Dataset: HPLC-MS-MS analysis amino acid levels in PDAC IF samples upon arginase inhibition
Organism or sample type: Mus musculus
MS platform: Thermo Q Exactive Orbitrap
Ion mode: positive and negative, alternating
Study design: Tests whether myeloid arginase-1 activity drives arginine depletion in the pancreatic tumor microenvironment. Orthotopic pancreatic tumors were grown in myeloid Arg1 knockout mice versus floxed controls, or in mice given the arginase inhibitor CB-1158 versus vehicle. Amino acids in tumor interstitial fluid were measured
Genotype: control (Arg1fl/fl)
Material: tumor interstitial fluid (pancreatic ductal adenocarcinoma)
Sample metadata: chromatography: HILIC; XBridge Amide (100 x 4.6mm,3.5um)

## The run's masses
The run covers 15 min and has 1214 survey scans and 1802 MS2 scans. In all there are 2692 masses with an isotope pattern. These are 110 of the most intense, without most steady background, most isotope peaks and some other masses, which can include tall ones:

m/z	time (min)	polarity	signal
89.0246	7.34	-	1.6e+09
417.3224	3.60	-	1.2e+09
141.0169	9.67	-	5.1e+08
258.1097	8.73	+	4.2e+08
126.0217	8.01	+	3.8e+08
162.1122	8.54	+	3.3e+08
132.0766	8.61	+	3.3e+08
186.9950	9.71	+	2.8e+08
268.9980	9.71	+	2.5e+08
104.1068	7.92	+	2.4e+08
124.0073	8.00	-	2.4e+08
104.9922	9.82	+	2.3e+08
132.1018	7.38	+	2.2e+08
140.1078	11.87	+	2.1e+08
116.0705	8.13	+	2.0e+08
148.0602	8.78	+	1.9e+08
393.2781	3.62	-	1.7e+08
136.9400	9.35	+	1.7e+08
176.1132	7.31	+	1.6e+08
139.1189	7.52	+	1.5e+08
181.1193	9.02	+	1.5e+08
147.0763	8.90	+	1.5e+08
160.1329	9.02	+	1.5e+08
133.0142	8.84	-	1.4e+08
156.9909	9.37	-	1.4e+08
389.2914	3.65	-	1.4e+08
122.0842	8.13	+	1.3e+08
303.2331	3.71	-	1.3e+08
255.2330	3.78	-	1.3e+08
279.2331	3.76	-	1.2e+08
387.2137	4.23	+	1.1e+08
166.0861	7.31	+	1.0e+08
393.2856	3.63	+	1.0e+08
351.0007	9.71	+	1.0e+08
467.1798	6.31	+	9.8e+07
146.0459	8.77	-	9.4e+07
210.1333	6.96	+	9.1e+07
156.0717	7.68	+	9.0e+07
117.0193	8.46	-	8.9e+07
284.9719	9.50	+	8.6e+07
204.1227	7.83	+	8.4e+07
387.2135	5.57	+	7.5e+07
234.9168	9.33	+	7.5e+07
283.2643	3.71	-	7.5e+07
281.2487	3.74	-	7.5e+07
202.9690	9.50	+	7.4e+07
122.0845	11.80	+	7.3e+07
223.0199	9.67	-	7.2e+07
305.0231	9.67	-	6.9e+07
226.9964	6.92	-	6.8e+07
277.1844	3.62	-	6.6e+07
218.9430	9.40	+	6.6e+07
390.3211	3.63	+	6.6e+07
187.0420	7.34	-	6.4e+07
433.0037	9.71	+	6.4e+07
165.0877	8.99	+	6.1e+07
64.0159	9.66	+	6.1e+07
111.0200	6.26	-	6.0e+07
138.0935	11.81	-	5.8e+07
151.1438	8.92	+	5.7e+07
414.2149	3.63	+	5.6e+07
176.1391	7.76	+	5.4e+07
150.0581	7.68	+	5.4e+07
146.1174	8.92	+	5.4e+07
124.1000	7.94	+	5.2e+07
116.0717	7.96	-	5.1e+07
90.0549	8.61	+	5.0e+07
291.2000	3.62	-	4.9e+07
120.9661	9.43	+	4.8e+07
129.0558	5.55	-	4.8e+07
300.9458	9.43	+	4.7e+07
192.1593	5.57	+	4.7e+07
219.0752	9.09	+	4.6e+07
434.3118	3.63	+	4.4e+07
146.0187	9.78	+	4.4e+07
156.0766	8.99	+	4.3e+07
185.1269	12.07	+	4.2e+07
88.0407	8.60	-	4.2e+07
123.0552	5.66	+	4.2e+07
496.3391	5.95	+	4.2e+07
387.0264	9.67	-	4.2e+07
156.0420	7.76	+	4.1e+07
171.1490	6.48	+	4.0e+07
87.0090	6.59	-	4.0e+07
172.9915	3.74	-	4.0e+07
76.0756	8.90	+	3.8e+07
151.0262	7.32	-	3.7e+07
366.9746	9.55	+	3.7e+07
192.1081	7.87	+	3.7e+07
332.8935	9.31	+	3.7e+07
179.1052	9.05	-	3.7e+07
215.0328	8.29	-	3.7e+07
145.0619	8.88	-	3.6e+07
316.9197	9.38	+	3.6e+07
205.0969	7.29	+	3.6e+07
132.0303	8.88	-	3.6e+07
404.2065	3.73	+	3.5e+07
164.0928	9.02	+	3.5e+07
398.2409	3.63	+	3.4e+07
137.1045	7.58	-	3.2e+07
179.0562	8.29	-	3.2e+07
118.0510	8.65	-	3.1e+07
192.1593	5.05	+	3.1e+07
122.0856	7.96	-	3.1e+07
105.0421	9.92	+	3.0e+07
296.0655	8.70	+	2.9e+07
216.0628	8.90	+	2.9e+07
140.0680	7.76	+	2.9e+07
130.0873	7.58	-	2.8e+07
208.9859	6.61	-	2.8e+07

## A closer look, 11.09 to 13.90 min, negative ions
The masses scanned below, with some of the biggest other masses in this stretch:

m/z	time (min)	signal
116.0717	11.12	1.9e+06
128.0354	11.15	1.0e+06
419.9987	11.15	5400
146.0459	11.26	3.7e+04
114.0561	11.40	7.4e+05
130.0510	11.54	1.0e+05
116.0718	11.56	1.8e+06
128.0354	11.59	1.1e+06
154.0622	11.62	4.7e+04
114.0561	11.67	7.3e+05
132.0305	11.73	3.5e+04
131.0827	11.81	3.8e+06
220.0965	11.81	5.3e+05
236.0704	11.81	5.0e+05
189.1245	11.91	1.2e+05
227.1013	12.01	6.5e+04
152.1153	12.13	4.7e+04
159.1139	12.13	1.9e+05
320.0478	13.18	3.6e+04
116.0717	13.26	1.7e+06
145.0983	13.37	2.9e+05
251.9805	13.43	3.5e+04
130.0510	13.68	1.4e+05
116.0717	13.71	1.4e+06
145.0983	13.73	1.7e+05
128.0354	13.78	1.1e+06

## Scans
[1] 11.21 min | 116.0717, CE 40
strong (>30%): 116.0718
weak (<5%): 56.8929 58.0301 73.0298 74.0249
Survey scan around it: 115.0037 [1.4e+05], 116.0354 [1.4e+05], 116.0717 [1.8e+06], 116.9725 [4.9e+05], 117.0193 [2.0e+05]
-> Composition C5H10NO2-; not identified further.
Annotated peaks: 58.0301: C2H4NO- (C3H6O lost) | 73.0298: C3H5O2- (C2H5N lost) | 74.0249: C2H4NO2- (C3H6 lost) | 116.0718: C5H10NO2- (precursor)

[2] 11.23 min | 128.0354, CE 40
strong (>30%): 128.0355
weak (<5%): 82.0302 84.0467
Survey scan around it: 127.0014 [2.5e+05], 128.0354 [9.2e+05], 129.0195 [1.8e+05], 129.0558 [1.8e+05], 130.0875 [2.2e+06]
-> Composition C5H6NO3-; not identified further. Class: Carboxylic acids and derivatives.
Annotated peaks: 82.0302: C4H4NO- (CH2O2 lost) | 128.0355: C5H6NO3- (precursor)

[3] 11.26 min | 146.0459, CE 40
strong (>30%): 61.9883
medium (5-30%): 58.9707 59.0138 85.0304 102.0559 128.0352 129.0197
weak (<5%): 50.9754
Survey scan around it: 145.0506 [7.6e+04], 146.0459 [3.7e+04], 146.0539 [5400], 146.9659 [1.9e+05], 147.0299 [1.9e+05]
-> Composition C5H8NO4-; not identified further. Class: Carboxylic acids and derivatives.
Annotated peaks: 59.0138: C2H3O2- (C3H5NO2 lost) | 85.0304: C4H5O2- (CH3NO2 lost) | 102.0559: C4H8NO2- (CO2 lost) | 128.0352: C5H6NO3- (H2O lost) | 129.0197: C5H5O4- (NH3 lost)

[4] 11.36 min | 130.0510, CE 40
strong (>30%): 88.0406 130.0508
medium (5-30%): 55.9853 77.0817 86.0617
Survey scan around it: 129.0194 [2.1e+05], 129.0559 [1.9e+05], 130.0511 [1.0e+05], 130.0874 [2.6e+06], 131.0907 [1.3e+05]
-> Composition C5H8NO3-; not identified further.
Annotated peaks: 86.0617: C4H8NO- (CO2 lost) | 88.0406: C3H6NO2- (C2H2O lost) | 130.0508: C5H8NO3- (precursor)

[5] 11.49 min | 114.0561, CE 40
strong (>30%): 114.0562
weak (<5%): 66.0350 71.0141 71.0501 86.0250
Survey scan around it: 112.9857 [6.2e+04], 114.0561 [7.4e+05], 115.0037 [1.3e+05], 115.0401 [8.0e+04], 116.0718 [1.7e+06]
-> Ion C5H8NO2-, likely [M-H]- of C5H9NO2; structure open. Class: Carboxylic acids and derivatives.
Annotated peaks: 66.0350: C4H4N- (CH4O2 lost) | 71.0141: C3H3O2- (C2H5N lost) | 71.0501: C4H7O- (HNCO lost) | 86.0250: C3H4NO2- (C2H4 lost) | 114.0562: C5H8NO2- (precursor)
Chance of each structure for C5H9NO2 [M-H]-: Proline, O=C(O)C1CCCN1: 0.25 | 4-methylazetidine-2-carboxylic acid, CC1CC(C(=O)O)N1: 0.10 | 3-aminocyclobutane-1-carboxylic acid, NC1CC(C(=O)O)C1: 0.08 | Allylglycine, C=CCC(N)C(=O)O: 0.03 | something else: 0.54

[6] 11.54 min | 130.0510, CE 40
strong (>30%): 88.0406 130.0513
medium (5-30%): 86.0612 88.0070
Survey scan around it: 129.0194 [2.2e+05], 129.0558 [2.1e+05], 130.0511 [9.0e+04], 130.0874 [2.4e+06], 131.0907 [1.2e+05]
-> Composition C5H8NO3-; not identified further.
Annotated peaks: 86.0612: C4H8NO- (CO2 lost) | 88.0406: C3H6NO2- (C2H2O lost) | 130.0513: C5H8NO3- (precursor)

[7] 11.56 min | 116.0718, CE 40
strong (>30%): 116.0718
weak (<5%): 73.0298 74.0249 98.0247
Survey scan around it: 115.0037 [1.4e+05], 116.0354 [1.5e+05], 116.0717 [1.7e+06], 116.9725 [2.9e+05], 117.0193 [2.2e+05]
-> Composition C5H10NO2-; not identified further. Class: Carboxylic acids and derivatives.
Annotated peaks: 73.0298: C3H5O2- (C2H5N lost) | 74.0249: C2H4NO2- (C3H6 lost) | 116.0718: C5H10NO2- (precursor)

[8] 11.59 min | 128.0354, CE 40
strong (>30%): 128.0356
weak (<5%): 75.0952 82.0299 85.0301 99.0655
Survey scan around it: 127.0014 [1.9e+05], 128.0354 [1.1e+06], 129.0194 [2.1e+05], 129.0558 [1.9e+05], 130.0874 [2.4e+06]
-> Composition C5H6NO3-; not identified further.
Annotated peaks: 82.0299: C4H4NO- (CH2O2 lost) | 85.0301: C4H5O2- (HNCO lost) | 128.0356: C5H6NO3- (precursor)

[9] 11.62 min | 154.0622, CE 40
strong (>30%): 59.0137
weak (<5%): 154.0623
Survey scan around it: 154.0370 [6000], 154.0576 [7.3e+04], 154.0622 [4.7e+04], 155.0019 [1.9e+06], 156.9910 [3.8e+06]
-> Composition C6H8N3O2-; not identified further. Class: Carboxylic acids and derivatives.
Annotated peaks: 59.0137: C2H3O2- (C4H5N3 lost) | 154.0623: C6H8N3O2- (precursor)

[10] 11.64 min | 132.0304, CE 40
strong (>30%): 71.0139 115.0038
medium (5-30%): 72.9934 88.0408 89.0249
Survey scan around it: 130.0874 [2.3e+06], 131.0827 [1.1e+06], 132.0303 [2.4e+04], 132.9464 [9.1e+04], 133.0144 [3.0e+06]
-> Composition C4H6NO4-; not identified further. Class: Carboxylic acids and derivatives.
Annotated peaks: 71.0139: C3H3O2- (CH3NO2 lost) | 72.9934: C2HO3- (C2H5NO lost) | 88.0408: C3H6NO2- (CO2 lost) | 89.0249: C3H5O3- (HNCO lost) | 115.0038: C4H3O4- (NH3 lost)

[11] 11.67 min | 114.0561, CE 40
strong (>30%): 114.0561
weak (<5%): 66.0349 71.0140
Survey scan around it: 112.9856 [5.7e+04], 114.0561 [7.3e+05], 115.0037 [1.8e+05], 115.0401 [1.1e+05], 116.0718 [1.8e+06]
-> Ion C5H8NO2-, likely [M-H]- of C5H9NO2; structure open.
Annotated peaks: 66.0349: C4H4N- (CH4O2 lost) | 71.0140: C3H3O2- (C2H5N lost) | 114.0561: C5H8NO2- (precursor)
Chance of each structure for C5H9NO2 [M-H]-: Proline, O=C(O)C1CCCN1: 0.14 | 4-methylazetidine-2-carboxylic acid, CC1CC(C(=O)O)N1: 0.11 | 3-aminocyclobutane-1-carboxylic acid, NC1CC(C(=O)O)C1: 0.08 | 1-methylazetidine-2-carboxylic acid, CN1CCC1C(=O)O: 0.04 | 2-(ethenylamino)propanoic acid, C=CNC(C)C(=O)O: 0.04 | something else: 0.59

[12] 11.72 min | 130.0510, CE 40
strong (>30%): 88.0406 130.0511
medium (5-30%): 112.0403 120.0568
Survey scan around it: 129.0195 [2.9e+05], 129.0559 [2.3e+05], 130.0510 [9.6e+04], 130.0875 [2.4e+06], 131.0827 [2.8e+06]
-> Composition C5H8NO3-; not identified further.
Annotated peaks: 88.0406: C3H6NO2- (C2H2O lost) | 112.0403: C5H6NO2- (H2O lost) | 130.0511: C5H8NO3- (precursor)

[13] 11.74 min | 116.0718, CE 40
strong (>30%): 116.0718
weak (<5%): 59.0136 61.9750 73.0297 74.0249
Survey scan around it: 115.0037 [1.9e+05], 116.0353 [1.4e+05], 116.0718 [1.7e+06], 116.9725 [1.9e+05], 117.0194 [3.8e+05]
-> Composition C5H10NO2-; not identified further.
Annotated peaks: 59.0136: C2H3O2- (C3H7N lost) | 73.0297: C3H5O2- (C2H5N lost) | 74.0249: C2H4NO2- (C3H6 lost) | 116.0718: C5H10NO2- (precursor)

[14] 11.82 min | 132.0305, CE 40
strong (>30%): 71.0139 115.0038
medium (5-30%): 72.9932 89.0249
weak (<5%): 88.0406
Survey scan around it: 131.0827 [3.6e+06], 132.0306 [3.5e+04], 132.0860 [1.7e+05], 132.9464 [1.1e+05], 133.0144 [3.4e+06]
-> Composition C4H6NO4-; not identified further. Class: Carboxylic acids and derivatives.
Annotated peaks: 71.0139: C3H3O2- (CH3NO2 lost) | 72.9932: C2HO3- (C2H5NO lost) | 88.0406: C3H6NO2- (CO2 lost) | 89.0249: C3H5O3- (HNCO lost) | 115.0038: C4H3O4- (NH3 lost)

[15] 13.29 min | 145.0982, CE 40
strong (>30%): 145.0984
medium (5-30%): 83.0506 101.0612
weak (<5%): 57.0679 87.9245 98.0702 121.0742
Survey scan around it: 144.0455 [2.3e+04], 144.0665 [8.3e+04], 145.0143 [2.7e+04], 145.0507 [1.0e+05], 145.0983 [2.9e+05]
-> Composition C6H13N2O2-; not identified further.
Annotated peaks: 83.0506: C5H7O- (CH6N2O lost) | 101.0612: C5H9O2- (CH4N2 lost) | 145.0984: C6H13N2O2- (precursor)

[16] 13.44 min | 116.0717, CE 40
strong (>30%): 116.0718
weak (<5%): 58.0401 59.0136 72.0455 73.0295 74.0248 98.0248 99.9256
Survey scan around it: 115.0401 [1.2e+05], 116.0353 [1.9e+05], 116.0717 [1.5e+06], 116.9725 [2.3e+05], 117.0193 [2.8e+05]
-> Composition C5H10NO2-; not identified further. Class: Carboxylic acids and derivatives.
Annotated peaks: 59.0136: C2H3O2- (C3H7N lost) | 72.0455: C3H6NO- (C2H4O lost) | 73.0295: C3H5O2- (C2H5N lost) | 74.0248: C2H4NO2- (C3H6 lost) | 116.0718: C5H10NO2- (precursor)

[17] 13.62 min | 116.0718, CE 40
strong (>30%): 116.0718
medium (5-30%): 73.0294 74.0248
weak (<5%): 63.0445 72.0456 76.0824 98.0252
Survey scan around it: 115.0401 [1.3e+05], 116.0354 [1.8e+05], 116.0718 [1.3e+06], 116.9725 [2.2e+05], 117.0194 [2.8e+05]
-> Composition C5H10NO2-; not identified further. Class: Carboxylic acids and derivatives.
Annotated peaks: 63.0445: C2H7O2- (C3H3N lost) | 72.0456: C3H6NO- (C2H4O lost) | 73.0294: C3H5O2- (C2H5N lost) | 74.0248: C2H4NO2- (C3H6 lost) | 116.0718: C5H10NO2- (precursor)

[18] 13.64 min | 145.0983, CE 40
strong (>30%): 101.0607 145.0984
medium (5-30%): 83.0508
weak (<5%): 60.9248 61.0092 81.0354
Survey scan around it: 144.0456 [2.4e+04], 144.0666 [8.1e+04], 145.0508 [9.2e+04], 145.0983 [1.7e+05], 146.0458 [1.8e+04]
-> Composition C6H13N2O2-; not identified further.
Annotated peaks: 81.0354: C5H5O- | 83.0508: C5H7O- (CH6N2O lost) | 101.0607: C5H9O2- (CH4N2 lost) | 145.0984: C6H13N2O2- (precursor)

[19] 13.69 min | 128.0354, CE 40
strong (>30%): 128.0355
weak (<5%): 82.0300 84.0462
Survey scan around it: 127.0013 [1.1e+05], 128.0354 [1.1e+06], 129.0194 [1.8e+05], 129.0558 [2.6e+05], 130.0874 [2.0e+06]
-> Composition C5H6NO3-; not identified further. Class: Carboxylic acids and derivatives.
Annotated peaks: 82.0300: C4H4NO- (CH2O2 lost) | 84.0462: C4H6NO- (CO2 lost) | 128.0355: C5H6NO3- (precursor)

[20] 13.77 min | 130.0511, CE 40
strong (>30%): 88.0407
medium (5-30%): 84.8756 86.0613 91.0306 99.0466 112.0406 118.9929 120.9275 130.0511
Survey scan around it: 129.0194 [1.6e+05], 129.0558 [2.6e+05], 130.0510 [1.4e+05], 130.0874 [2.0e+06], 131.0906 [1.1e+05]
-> Composition C5H8NO3-; not identified further. Class: Carboxylic acids and derivatives.
Annotated peaks: 86.0613: C4H8NO- (CO2 lost) | 88.0407: C3H6NO2- (C2H2O lost) | 112.0406: C5H6NO2- (H2O lost) | 130.0511: C5H8NO3- (precursor)

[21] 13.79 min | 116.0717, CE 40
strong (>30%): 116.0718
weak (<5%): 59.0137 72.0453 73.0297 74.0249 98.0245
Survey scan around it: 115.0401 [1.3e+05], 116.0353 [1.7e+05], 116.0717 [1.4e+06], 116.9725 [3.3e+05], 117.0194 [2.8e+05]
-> Composition C5H10NO2-; not identified further. Class: Carboxylic acids and derivatives.
Annotated peaks: 59.0137: C2H3O2- (C3H7N lost) | 72.0453: C3H6NO- (C2H4O lost) | 73.0297: C3H5O2- (C2H5N lost) | 74.0249: C2H4NO2- (C3H6 lost) | 116.0718: C5H10NO2- (precursor)

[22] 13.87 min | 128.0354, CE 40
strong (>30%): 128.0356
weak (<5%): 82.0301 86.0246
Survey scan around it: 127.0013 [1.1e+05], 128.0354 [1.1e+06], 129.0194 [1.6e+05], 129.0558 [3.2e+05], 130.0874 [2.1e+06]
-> Composition C5H6NO3-; not identified further. Class: Carboxylic acids and derivatives.
Annotated peaks: 82.0301: C4H4NO- (CH2O2 lost) | 86.0246: C3H4NO2- (C2H2O lost) | 128.0356: C5H6NO3- (precursor)

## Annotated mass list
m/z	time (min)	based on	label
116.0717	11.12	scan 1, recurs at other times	C5H10NO2- (perhaps background, or a peak's tail)
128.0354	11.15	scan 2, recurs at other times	C5H6NO3- (perhaps background, or a peak's tail)
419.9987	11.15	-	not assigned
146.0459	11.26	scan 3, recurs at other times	C5H8NO4- (perhaps background, or a peak's tail)
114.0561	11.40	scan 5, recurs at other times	probably C5H9NO2 [M-H]- (perhaps background, or a peak's tail)
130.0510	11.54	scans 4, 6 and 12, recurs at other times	C5H8NO3- (perhaps background, or a peak's tail)
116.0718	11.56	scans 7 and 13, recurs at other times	C5H10NO2- (perhaps background, or a peak's tail)
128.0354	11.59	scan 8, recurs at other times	C5H6NO3- (perhaps background, or a peak's tail)
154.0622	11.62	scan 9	C6H8N3O2-
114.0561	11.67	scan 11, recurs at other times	probably C5H9NO2 [M-H]- (perhaps background, or a peak's tail)
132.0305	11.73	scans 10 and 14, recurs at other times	C4H6NO4- (perhaps background, or a peak's tail)
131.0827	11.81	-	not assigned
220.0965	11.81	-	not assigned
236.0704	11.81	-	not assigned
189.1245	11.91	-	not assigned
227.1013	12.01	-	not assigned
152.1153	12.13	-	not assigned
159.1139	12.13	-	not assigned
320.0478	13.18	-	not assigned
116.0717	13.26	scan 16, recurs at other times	C5H10NO2- (perhaps background, or a peak's tail)
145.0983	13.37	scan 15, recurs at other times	C6H13N2O2- (perhaps background, or a peak's tail)
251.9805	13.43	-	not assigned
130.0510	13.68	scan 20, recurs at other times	C5H8NO3- (perhaps background, or a peak's tail)
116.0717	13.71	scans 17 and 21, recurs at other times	C5H10NO2- (perhaps background, or a peak's tail)
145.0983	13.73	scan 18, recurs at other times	C6H13N2O2- (perhaps background, or a peak's tail)
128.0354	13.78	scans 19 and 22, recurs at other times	C5H6NO3- (perhaps background, or a peak's tail)